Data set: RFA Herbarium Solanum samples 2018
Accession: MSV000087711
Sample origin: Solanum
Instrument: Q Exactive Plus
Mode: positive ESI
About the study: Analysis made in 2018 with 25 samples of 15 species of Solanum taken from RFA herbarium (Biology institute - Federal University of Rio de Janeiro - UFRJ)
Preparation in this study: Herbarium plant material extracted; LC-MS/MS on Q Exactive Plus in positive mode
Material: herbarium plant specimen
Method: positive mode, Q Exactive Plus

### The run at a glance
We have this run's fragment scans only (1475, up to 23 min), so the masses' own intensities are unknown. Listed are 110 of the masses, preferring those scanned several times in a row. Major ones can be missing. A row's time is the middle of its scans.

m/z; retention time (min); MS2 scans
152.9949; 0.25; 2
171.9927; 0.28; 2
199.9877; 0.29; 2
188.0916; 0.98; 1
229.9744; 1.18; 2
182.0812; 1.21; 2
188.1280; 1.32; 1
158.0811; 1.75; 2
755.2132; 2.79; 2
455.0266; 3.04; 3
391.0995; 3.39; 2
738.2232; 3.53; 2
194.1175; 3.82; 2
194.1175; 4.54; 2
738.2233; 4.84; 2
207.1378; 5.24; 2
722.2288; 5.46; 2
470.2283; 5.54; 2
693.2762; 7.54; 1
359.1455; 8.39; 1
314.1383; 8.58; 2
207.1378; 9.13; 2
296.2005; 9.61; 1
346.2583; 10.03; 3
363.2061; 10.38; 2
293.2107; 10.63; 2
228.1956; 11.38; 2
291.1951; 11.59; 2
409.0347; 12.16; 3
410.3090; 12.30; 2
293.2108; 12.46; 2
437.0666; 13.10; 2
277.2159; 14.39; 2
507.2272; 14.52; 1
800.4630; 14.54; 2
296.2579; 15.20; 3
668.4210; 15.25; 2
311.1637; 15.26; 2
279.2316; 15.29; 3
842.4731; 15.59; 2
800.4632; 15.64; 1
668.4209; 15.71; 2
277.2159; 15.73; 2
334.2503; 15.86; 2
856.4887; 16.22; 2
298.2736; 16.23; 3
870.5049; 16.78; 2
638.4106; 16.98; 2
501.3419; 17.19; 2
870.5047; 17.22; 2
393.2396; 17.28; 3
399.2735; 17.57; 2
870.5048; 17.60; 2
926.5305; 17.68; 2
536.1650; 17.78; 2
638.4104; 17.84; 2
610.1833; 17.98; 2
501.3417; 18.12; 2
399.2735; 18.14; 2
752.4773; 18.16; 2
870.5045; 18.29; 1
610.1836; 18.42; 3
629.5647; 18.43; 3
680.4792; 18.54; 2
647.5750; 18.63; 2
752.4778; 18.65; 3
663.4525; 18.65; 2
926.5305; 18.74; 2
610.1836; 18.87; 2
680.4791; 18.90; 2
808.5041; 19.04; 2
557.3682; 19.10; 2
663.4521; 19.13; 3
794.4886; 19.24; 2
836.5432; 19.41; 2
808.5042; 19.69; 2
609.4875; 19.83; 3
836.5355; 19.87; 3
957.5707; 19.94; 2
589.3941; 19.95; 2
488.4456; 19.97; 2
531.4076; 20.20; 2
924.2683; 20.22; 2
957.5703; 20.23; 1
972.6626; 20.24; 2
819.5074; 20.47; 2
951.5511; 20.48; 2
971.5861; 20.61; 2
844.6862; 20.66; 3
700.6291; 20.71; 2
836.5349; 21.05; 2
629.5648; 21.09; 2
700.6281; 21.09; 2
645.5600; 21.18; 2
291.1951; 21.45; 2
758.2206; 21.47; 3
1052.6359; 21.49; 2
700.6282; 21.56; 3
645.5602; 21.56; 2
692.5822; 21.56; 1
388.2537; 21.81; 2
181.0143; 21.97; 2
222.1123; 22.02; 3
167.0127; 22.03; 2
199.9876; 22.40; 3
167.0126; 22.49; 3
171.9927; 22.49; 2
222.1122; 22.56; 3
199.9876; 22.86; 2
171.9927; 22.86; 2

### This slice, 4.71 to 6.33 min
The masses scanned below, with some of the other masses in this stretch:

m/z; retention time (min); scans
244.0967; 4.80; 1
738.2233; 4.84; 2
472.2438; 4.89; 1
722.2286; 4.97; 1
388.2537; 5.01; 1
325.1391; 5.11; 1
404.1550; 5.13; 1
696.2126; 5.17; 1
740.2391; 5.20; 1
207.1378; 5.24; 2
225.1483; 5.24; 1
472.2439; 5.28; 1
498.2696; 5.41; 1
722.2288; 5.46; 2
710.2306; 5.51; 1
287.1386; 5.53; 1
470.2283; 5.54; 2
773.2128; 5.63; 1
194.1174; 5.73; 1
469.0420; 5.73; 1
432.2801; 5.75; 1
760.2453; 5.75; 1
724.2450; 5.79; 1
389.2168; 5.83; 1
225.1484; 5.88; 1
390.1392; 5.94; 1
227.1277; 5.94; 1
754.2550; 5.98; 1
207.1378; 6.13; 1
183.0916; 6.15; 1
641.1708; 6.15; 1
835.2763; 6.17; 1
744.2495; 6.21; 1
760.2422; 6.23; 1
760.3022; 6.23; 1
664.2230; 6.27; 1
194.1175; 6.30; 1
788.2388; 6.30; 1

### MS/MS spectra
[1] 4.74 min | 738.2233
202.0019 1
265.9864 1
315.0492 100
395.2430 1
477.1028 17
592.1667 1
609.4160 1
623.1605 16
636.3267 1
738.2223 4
Tentative formulas, best first: C33H40NO18+ 0.79. Top candidate: [M+NH4]+ of C33H36O18.

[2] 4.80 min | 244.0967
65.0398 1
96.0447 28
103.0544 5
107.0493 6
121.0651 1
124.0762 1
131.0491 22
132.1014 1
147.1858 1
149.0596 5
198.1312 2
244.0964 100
Ion formula C14H14NO3+; adduct and structure open. Class: Phenylpropanoic acids.

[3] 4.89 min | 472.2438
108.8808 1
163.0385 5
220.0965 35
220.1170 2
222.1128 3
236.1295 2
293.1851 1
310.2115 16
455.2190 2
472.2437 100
Likely formula C25H33N3O6 ([M+H]+, ion C25H34N3O6+). Class: Phenols.
Chance of each structure for C25H33N3O6 [M+H]+: O=C(C=Cc1ccc(O)c(O)c1)NCCCNCCCCNC(=O)CCc1ccc(O)c(O)c1: 0.43; NCCCNCCCCN(C(=O)C=Cc1ccc(O)c(O)c1)C(=O)CCc1ccc(O)c(O)c1: 0.03; not listed: 0.54

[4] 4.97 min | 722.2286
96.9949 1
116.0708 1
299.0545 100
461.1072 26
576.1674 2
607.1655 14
Ion formula C33H40NO17+; adduct and structure open. Class: Flavonoids.

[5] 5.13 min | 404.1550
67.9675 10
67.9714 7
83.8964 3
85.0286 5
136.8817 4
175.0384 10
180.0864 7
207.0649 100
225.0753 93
Likely formula C17H22O10 ([M+NH4]+, ion C17H26NO10+). Class: Organooxygen compounds.
Chance of each structure for C17H22O10 [M+NH4]+: Sinapic acid O-glucoside, COc1cc(C=CC(=O)O)cc(OC)c1OC1OC(CO)C(O)C(O)C1O: 0.44; Sinapoylhexoside, COc1cc(C=CC(=O)OC2OC(CO)C(O)C(O)C2O)cc(OC)c1O: 0.40; not listed: 0.16

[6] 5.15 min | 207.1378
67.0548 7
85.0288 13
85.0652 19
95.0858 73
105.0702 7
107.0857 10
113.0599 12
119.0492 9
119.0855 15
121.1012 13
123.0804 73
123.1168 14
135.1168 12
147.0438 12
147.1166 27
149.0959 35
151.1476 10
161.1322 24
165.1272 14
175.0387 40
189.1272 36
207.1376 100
Ion formula C13H19O2+; adduct and structure open. Possibly formed in the source.

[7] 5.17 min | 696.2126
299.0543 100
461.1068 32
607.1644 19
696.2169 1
Tentative composition C31H38NO17+.

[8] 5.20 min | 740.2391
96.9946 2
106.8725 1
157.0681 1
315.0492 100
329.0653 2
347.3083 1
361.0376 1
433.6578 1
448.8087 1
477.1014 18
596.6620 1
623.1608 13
Tentative formulas, best first: C33H42NO18+ 0.71.

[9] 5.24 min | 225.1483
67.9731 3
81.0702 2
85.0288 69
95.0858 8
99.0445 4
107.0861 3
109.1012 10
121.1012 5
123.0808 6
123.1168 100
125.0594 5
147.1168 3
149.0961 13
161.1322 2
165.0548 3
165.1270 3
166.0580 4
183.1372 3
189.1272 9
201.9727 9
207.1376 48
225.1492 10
Ion formula C13H21O3+; adduct and structure open.

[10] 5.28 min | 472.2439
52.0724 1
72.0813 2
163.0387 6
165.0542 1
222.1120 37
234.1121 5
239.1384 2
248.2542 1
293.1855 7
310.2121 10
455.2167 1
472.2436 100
[M+H]+ of C25H33N3O6; best candidate, uncertain: O=C(C=Cc1ccc(O)c(O)c1)NCCCCNCCCNC(=O)CCc1ccc(O)c(O)c1.
Chance of each structure for C25H33N3O6 [M+H]+: O=C(C=Cc1ccc(O)c(O)c1)NCCCCNCCCNC(=O)CCc1ccc(O)c(O)c1: 0.62; NCCCCN(CCCNC(=O)CCc1ccc(O)c(O)c1)C(=O)C=Cc1ccc(O)c(O)c1 (in silico): 0.03; not listed: 0.35

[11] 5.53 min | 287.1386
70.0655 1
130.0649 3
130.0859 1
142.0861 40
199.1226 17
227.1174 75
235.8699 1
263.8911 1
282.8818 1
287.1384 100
Likely formula C16H18N2O3 ([M+H]+, ion C16H19N2O3+).

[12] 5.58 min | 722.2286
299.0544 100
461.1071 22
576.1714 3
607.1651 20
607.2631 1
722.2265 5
Ion formula C33H40NO17+; adduct and structure open. Class: Flavonoids.

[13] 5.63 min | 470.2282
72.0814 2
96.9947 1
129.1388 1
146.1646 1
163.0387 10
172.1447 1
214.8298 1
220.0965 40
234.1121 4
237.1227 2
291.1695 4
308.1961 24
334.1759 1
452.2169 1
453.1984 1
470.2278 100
[M+H]+ of C25H31N3O6; a weak lead is NCCCN(CCCCNC(=O)C=Cc1ccc(O)c(O)c1)C(=O)C=Cc1ccc(O)c(O)c1 or something close to it.

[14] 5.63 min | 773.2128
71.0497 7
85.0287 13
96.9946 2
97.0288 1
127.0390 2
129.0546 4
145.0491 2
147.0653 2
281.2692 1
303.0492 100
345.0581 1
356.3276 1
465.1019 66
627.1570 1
Likely formula C33H40O21 ([M+H]+, ion C33H41O21+).
Chance of each structure for C33H40O21 [M+H]+: CC1OC(OC2C(Oc3c(-c4ccc(O)c(O)c4)oc4cc(OC5OC(CO)C(O)C(O)C5O)cc(O)c4c3=O)OC(CO)C(O)C2O)C(O)C(O)C1O: 0.08; CC1OC(OCC2OC(Oc3c(-c4ccc(O)cc4)oc4cc(O)c(OC5OC(CO)C(O)C(O)C5O)c(O)c4c3=O)C(O)C(O)C2O)C(O)C(O)C1O: 0.04; CC1OC(OCC2OC(Oc3cc(O)c4c(=O)c(OC5OC(CO)C(O)C(O)C5O)c(-c5ccc(O)c(O)c5)oc4c3)C(O)C(O)C2O)C(O)C(O)C1O: 0.03; not listed: 0.85

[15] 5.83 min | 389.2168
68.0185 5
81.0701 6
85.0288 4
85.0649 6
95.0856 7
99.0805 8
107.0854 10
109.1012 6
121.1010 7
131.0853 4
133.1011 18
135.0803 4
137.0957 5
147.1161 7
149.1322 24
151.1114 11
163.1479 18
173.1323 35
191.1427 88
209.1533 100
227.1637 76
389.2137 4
Likely formula C19H32O8 ([M+H]+, ion C19H33O8+). Class: Fatty Acyls.

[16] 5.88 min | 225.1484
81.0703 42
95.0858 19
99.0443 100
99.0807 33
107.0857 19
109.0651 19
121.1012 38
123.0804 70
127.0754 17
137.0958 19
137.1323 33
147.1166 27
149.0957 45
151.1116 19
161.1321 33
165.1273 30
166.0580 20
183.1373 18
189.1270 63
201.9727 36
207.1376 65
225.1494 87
Tentative composition C13H21O3+. This spectrum alone may not be enough to confirm it.

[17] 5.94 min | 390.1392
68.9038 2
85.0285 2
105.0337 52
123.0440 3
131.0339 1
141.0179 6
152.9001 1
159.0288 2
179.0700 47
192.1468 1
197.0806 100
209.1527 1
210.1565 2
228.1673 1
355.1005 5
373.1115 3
Likely formula C16H20O10 ([M+NH4]+, ion C16H24NO10+). Class: Organooxygen compounds.

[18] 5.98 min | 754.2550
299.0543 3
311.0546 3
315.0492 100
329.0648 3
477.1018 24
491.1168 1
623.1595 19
Tentative formulas, best first: C34H44NO18+ 0.88. Top candidate: [M+NH4]+ of C34H40O18.

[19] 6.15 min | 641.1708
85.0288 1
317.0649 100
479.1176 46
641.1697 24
[M+H]+ of C28H32O17; a weak lead is Isorhamnetin-3,7-di-O-glucoside, COc1cc(-c2oc3cc(OC4OC(CO)C(O)C(O)C4O)cc(O)c3c(=O)c2OC2OC(CO)C(O)C(O)C2O)ccc1O or something close to it. Class: Flavonoids.

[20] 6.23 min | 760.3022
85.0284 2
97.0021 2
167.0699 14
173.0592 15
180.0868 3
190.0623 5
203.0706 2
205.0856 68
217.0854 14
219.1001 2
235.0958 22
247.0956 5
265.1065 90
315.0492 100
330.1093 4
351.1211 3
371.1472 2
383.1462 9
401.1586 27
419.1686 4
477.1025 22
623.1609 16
Likely Eleutheroside E, COc1cc(C2OCC3C(c4cc(OC)c(OC5OC(CO)C(O)C(O)C5O)c(OC)c4)OCC23)cc(OC)c1OC1OC(CO)C(O)C(O)C1O or a close isomer (C34H46O18, [M+NH4]+). Class: Lignan glycosides.

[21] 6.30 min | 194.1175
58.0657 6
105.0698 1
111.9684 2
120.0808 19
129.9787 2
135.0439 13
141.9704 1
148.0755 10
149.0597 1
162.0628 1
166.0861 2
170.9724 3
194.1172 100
Ion formula C11H16NO2+; adduct and structure open.

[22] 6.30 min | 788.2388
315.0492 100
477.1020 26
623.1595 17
Tentative composition C37H42NO18+.

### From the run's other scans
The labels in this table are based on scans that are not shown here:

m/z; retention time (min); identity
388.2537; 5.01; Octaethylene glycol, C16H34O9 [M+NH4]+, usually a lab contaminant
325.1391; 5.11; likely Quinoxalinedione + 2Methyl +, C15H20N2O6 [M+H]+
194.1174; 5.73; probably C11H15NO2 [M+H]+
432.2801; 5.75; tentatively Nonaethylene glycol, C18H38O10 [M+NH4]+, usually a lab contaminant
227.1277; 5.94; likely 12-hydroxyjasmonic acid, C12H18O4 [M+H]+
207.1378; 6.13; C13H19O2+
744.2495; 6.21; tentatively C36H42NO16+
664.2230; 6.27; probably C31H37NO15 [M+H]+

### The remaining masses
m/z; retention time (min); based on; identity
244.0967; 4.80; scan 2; C14H14NO3+
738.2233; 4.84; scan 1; unassigned
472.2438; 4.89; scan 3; probably C25H33N3O6 [M+H]+
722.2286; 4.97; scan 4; C33H40NO17+
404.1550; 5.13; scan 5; probably C17H22O10 [M+NH4]+
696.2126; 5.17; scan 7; tentatively C31H38NO17+
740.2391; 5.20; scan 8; unassigned
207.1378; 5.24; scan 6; C13H19O2+
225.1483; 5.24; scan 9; C13H21O3+
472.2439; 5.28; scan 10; tentatively O=C(C=Cc1ccc(O)c(O)c1)NCCCCNCCCNC(=O)CCc1ccc(O)c(O)c1, C25H33N3O6 [M+H]+
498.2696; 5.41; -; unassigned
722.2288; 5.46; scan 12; C33H40NO17+
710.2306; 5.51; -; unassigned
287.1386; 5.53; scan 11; probably C16H18N2O3 [M+H]+
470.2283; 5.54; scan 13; tentatively NCCCN(CCCCNC(=O)C=Cc1ccc(O)c(O)c1)C(=O)C=Cc1ccc(O)c(O)c1 or an isomer, C25H31N3O6 [M+H]+
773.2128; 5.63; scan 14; probably C33H40O21 [M+H]+
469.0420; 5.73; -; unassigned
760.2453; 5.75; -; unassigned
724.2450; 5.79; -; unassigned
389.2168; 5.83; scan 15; probably C19H32O8 [M+H]+
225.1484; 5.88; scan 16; tentatively C13H21O3+
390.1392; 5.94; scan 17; probably C16H20O10 [M+NH4]+
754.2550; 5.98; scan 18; unassigned
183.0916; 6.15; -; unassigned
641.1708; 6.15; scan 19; tentatively Isorhamnetin-3,7-di-O-glucoside or an isomer, C28H32O17 [M+H]+
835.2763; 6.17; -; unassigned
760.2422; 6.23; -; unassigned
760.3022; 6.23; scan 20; likely Eleutheroside E or an isomer, C34H46O18 [M+NH4]+
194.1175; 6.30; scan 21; C11H16NO2+
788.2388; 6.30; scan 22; tentatively C37H42NO18+